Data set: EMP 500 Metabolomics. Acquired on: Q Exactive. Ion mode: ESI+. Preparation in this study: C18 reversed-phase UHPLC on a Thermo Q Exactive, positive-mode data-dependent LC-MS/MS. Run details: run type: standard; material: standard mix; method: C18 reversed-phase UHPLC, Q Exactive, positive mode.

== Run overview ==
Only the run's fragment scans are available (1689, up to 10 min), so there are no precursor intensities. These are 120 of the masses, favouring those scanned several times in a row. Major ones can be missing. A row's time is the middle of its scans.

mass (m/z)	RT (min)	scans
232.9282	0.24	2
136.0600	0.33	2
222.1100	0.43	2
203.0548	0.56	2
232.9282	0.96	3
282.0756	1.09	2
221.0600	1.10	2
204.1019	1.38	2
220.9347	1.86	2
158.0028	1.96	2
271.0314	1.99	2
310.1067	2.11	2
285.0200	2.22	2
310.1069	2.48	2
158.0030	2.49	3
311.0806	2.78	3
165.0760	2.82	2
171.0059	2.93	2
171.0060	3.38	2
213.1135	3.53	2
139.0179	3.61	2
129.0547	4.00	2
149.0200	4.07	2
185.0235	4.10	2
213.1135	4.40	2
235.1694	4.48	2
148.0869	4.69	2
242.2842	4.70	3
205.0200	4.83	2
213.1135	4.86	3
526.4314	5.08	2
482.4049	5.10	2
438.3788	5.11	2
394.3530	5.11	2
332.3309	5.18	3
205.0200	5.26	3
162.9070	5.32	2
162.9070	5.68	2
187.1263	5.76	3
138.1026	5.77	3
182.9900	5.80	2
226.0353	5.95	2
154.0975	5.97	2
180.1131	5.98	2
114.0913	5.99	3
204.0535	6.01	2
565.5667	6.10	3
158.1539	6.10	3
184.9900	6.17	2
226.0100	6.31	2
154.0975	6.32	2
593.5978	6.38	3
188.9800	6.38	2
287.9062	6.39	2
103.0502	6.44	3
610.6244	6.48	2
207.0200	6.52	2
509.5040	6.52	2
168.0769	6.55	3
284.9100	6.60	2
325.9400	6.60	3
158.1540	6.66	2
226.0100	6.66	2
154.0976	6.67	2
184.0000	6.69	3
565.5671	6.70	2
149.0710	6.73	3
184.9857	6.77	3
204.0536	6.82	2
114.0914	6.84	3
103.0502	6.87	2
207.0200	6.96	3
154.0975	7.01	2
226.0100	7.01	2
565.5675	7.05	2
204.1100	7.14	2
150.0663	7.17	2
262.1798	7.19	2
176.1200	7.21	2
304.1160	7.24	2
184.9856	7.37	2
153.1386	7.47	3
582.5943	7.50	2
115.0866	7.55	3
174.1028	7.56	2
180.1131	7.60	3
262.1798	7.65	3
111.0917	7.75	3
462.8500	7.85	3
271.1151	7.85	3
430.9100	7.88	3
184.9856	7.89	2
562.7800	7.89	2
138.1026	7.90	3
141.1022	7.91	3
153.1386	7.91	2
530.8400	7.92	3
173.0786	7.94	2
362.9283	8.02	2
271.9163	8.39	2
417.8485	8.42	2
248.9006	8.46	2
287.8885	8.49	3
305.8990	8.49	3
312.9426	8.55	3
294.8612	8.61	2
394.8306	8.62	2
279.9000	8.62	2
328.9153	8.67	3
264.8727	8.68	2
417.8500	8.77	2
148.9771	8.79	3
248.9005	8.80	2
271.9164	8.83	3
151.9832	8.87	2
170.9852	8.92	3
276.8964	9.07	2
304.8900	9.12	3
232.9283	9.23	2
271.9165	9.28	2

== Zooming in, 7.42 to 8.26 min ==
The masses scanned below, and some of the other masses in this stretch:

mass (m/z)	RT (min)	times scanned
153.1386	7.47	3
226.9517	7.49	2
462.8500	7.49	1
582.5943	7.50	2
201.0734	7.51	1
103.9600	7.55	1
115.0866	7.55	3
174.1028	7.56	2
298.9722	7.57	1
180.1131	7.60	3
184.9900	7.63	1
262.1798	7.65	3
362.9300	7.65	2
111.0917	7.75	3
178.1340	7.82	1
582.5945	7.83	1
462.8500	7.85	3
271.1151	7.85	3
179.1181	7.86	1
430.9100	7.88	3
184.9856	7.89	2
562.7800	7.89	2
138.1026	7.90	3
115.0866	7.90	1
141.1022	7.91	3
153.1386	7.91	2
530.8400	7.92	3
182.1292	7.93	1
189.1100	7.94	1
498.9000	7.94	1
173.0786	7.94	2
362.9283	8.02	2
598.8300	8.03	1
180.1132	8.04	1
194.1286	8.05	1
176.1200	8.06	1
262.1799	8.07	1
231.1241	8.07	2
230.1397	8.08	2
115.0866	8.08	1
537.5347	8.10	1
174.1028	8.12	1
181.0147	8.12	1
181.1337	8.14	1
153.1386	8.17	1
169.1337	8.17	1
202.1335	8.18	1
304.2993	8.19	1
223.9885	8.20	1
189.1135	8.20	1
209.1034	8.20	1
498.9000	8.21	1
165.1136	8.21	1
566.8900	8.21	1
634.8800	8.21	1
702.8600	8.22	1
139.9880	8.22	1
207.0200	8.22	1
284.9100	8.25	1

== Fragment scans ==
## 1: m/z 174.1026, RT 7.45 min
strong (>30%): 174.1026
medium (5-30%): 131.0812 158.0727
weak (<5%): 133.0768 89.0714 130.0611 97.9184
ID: Tentative composition C10H12N3+.

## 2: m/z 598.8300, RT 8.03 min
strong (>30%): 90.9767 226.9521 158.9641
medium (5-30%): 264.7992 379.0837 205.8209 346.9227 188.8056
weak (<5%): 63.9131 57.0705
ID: Reads as inorganic or metal-containing ion.

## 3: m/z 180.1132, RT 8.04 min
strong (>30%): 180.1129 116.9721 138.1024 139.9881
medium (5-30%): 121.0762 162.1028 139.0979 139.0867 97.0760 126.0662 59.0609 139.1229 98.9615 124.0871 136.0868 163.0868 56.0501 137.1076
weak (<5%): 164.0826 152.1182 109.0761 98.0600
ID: Likely formula C9H13N3O ([M+H]+, ion C9H14N3O+).

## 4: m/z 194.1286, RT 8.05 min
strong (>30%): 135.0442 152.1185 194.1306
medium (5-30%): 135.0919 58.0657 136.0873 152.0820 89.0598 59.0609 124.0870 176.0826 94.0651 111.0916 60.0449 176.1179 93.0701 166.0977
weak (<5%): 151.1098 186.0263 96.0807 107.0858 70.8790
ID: Likely formula C10H15N3O ([M+H]+, ion C10H16N3O+). A better scan would help confirm this.
Assigned peaks: 194.1306: C10H16N3O+ precursor; 176.1179: C10H14N3+ (H2O lost); 166.0977: C8H12N3O+ (C2H4 lost); 152.1185: C8H14N3+ (C2H2O lost); 152.0820: C7H10N3O+ (C3H6 lost); 136.0873: C7H10N3+ (C3H6O lost); 135.0919: C8H11N2+ (C2H5NO lost); 124.0870: C6H10N3+ (C4H6O lost); 111.0916: C6H11N2+ (C4H5NO lost); 94.0651: C6H8N+; 93.0701: C7H9+; 60.0449: C2H6NO+; 59.0609: C2H7N2+; 58.0657: C3H8N+

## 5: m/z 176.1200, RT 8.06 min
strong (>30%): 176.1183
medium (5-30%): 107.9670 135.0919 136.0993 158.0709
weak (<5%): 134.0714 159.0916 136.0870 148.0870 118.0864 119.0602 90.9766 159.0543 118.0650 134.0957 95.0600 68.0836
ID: Tentative composition C10H14N3+.
Assigned peaks: 176.1183: C10H14N3+ precursor; 159.0916: C10H11N2+ (NH3 lost); 148.0870: C8H10N3+ (C2H4 lost); 136.0993: C8H12N2+•; 136.0870: C7H10N3+ (C3H4 lost); 135.0919: C8H11N2+ (C2H3N lost); 134.0957: C9H12N+ (CH2N2 lost); 134.0714: C7H8N3+ (C3H6 lost); 119.0602: C7H7N2+ (C3H7N lost); 118.0650: C8H8N+ (C2H6N2 lost); 95.0600: C5H7N2+ (C5H7N lost)

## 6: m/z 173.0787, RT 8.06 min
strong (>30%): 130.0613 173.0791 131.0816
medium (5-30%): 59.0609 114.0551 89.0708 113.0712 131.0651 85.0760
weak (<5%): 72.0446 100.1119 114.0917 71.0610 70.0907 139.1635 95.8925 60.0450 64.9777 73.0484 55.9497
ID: Low-mass fragments fit 131.0816 C5H11N2O2+, 114.0551 C5H8NO2+, 113.0712 C5H9N2O+.

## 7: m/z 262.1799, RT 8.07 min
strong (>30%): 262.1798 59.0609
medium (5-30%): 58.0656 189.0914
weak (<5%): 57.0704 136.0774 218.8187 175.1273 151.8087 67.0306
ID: Tentative composition C16H24NO2+. A better scan would help confirm this.

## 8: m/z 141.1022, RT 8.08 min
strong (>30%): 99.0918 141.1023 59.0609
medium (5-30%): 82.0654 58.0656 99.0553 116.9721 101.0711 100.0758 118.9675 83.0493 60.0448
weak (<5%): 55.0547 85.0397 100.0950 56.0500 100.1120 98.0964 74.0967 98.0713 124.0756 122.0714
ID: Likely formula C7H12N2O ([M+H]+, ion C7H13N2O+).
Assigned peaks: 141.1023: C7H13N2O+ precursor; 101.0711: C4H9N2O+ (C3H4 lost); 100.0758: C5H10NO+ (C2H3N lost); 99.0918: C5H11N2+ (C2H2O lost); 99.0553: C4H7N2O+ (C3H6 lost); 83.0493: C5H7O+ (C2H6N2 lost); 82.0654: C5H8N+ (C2H5NO lost); 60.0448: C2H6NO+ (C5H7N lost); 59.0609: C2H7N2+ (C5H6O lost); 58.0656: C3H8N+ (C4H5NO lost)

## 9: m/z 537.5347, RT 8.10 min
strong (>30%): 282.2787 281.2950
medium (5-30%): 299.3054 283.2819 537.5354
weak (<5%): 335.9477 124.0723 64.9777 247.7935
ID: [M+H]+ of C34H68N2O2; a weak lead is N-[2-(hexadecanoylamino)ethyl]hexadecanamide, CCCCCCCCCCCCCCCC(=O)NCCNC(=O)CCCCCCCCCCCCCCC or something close to it. Likely class: Fatty Acyls.
Assigned peaks: 537.5354: C34H69N2O2+ precursor; 299.3054: C18H39N2O+; 282.2787: C18H36NO+; 281.2950: C18H37N2+

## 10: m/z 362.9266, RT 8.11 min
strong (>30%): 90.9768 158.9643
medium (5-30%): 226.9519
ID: Reads as salt cluster ion.

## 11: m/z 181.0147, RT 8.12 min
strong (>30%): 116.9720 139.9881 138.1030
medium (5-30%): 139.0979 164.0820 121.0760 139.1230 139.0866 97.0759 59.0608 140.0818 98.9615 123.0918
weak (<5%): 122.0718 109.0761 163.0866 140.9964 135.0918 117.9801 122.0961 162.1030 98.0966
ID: Likely nickel adduct ion: NiC6H9N3+.

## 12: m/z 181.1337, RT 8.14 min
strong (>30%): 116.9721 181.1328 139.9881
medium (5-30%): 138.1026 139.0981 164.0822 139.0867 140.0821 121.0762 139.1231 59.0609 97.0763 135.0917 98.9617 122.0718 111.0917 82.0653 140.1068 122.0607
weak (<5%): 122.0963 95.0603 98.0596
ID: Losses from the precursor: C2H2O to 139.1231, C3H6 to 139.0867. Low-mass fragments fit 140.1068 C8H14NO+, 139.1231 C8H15N2+, 139.0981 C6H11N4+, 139.0867 C7H11N2O+, 138.1026 C7H12N3+, 135.0917 C8H11N2+, 122.0718 C6H8N3+, 122.0607 C7H8NO+, 121.0762 C7H9N2+, 111.0917 C6H11N2+, 97.0763 C5H9N2+, 82.0653 C5H8N+, 59.0609 C2H7N2+.

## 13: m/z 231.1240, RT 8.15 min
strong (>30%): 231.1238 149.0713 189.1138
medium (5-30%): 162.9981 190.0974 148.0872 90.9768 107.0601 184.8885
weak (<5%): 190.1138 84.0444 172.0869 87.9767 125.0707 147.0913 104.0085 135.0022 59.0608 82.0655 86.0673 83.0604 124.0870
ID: Composition C12H15N4O+; not identified further. A better scan would help confirm this.
Assigned peaks: 231.1238: C12H15N4O+ precursor; 190.0974: C10H12N3O+ (C2H3N lost); 189.1138: C10H13N4+ (C2H2O lost); 172.0869: C10H10N3+ (C2H5NO lost); 149.0713: C8H9N2O+ (C4H6N2 lost); 148.0872: C8H10N3+ (C4H5NO lost); 147.0913: C9H11N2+ (C3H4N2O lost); 125.0707: C6H9N2O+; 107.0601: C6H7N2+; 84.0444: C4H6NO+

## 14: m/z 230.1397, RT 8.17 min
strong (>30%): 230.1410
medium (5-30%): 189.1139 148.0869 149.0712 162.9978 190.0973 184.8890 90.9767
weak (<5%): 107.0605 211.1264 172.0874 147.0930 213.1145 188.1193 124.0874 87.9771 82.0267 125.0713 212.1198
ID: Tentative composition C12H16N5+. Likely class: Diazines.
Assigned peaks: 230.1410: C12H16N5+ precursor; 189.1139: C10H13N4+ (C2H3N lost); 172.0874: C10H10N3+ (C2H6N2 lost); 148.0869: C8H10N3+ (C4H6N2 lost); 107.0605: C6H7N2+

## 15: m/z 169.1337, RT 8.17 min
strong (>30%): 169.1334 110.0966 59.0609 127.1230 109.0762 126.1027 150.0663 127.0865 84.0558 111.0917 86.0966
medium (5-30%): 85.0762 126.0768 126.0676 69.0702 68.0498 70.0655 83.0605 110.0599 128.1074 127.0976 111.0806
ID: Likely formula C9H16N2O ([M+H]+, ion C9H17N2O+).
Assigned peaks: 169.1334: C9H17N2O+ precursor; 128.1074: C7H14NO+ (C2H3N lost); 127.1230: C7H15N2+ (C2H2O lost); 127.0865: C6H11N2O+ (C3H6 lost); 111.0917: C6H11N2+ (C3H6O lost); 111.0806: C7H11O+ (C2H6N2 lost); 110.0966: C7H12N+ (C2H5NO lost); 110.0599: C6H8NO+ (C3H9N lost); 109.0762: C6H9N2+ (C3H8O lost); 86.0966: C5H12N+ (C4H5NO lost); 85.0762: C4H9N2+ (C5H8O lost); 83.0605: C4H7N2+ (C5H10O lost); 70.0655: C4H8N+ (C5H9NO lost); 69.0702: C5H9+; 68.0498: C4H6N+; 59.0609: C2H7N2+

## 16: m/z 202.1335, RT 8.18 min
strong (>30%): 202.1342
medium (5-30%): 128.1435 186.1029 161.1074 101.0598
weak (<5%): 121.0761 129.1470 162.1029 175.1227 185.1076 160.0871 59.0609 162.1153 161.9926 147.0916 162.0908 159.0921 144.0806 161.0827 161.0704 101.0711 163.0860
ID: Tentative composition C12H16N3+.
Assigned peaks: 202.1342: C12H16N3+ precursor; 186.1029: C11H12N3+ (CH4 lost); 185.1076: C12H13N2+ (NH3 lost); 175.1227: C11H15N2+ (HCN lost); 162.1029: C9H12N3+ (C3H4 lost); 161.1074: C10H13N2+ (C2H3N lost); 160.0871: C9H10N3+ (C3H6 lost); 159.0921: C10H11N2+ (C2H5N lost); 147.0916: C9H11N2+ (C3H5N lost); 144.0806: C10H10N+ (C2H6N2 lost); 121.0761: C7H9N2+ (C5H7N lost); 59.0609: C2H7N2+

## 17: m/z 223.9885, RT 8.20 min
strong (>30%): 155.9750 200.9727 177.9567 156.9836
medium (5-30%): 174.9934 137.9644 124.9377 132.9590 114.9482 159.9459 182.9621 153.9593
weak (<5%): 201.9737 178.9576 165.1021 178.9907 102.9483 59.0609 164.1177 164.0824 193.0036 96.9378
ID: Reads as inorganic or metal-containing ion.

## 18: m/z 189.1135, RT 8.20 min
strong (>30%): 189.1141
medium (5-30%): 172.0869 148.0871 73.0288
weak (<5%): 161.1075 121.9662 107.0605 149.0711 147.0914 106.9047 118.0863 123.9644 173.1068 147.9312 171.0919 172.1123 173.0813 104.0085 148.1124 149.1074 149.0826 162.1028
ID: Composition C10H13N4+; not identified further. Possibly formed in the source.

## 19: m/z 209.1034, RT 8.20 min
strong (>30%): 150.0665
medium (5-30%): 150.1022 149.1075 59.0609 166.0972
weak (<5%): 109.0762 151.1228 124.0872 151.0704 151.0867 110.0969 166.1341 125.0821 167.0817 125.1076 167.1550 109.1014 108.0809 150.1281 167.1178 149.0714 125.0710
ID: Tentative composition C9H13N4O2+.
Assigned peaks: 166.0972: C8H12N3O+ (HNCO lost); 150.1022: C8H12N3+ (CHNO2 lost); 150.0665: C7H8N3O+ (C2H5NO lost); 109.0762: C6H9N2+; 59.0609: C2H7N2+

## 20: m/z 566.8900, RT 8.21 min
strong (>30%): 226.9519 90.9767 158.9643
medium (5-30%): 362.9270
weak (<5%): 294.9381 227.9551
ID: Reads as salt cluster ion.

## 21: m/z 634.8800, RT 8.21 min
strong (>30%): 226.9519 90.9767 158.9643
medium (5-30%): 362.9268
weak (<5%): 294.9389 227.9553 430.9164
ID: Reads as salt cluster ion.

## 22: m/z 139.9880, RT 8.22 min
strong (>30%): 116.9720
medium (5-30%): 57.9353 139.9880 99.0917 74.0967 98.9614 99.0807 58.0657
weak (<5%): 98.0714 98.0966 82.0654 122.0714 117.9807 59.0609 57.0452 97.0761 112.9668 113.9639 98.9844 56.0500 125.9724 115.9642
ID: Likely nickel adduct ion: NiC4H6N2+.

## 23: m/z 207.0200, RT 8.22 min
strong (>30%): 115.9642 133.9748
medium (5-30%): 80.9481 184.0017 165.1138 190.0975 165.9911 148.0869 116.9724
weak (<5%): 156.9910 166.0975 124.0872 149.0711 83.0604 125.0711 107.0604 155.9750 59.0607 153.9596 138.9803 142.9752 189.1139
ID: Reads as inorganic or metal-containing ion. A better scan would help confirm this.

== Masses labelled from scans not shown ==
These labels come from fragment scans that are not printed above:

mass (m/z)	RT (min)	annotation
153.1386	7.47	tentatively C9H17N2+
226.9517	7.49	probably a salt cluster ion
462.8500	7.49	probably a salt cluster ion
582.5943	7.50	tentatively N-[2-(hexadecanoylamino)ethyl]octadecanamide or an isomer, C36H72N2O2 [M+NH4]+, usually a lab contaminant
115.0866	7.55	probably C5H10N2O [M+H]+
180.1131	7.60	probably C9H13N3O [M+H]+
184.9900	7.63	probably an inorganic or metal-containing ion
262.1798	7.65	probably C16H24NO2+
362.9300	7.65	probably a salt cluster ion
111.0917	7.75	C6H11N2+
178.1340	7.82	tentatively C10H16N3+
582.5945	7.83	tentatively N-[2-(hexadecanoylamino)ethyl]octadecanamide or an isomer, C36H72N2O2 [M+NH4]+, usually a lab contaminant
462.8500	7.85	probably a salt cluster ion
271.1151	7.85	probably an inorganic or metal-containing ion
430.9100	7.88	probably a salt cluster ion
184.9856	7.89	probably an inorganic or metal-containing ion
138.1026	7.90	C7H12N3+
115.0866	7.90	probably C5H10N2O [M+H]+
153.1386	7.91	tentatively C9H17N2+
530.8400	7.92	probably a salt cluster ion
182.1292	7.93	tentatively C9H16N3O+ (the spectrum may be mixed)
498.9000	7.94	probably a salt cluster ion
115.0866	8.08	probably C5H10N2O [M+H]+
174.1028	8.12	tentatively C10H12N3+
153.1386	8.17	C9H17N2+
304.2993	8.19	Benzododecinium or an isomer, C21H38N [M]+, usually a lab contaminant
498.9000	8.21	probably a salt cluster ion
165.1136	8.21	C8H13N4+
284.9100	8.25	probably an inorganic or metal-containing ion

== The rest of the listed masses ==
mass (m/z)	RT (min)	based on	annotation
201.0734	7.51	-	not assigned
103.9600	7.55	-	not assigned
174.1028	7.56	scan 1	tentatively C10H12N3+
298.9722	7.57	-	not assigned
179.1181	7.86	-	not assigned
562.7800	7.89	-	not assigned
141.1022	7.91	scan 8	probably C7H12N2O [M+H]+
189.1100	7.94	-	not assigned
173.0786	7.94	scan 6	not assigned
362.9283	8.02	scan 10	probably a salt cluster ion
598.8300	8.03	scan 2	probably an inorganic or metal-containing ion
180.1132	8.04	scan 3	probably C9H13N3O [M+H]+
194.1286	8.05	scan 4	probably C10H15N3O [M+H]+
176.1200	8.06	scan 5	tentatively C10H14N3+
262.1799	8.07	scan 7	tentatively C16H24NO2+
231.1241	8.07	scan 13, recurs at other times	probably C12H15N4O+ (perhaps background, or a peak's tail)
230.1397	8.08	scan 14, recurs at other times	tentatively C12H16N5+ (perhaps background, or a peak's tail)
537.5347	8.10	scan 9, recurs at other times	tentatively N-[2-(hexadecanoylamino)ethyl]hexadecanamide or an isomer, C34H68N2O2 [M+H]+, usually a lab contaminant (perhaps background, or a peak's tail)
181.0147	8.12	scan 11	probably a nickel adduct ion
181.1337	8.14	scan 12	not assigned
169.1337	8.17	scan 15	probably C9H16N2O [M+H]+
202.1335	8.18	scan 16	tentatively C12H16N3+
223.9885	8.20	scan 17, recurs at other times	probably an inorganic or metal-containing ion (perhaps background, or a peak's tail)
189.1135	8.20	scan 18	probably C10H13N4+
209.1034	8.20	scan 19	tentatively C9H13N4O2+
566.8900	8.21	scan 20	probably a salt cluster ion
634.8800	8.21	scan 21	probably a salt cluster ion
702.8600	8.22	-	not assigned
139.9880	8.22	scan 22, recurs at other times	probably a nickel adduct ion (perhaps background, or a peak's tail)
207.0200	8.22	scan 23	probably an inorganic or metal-containing ion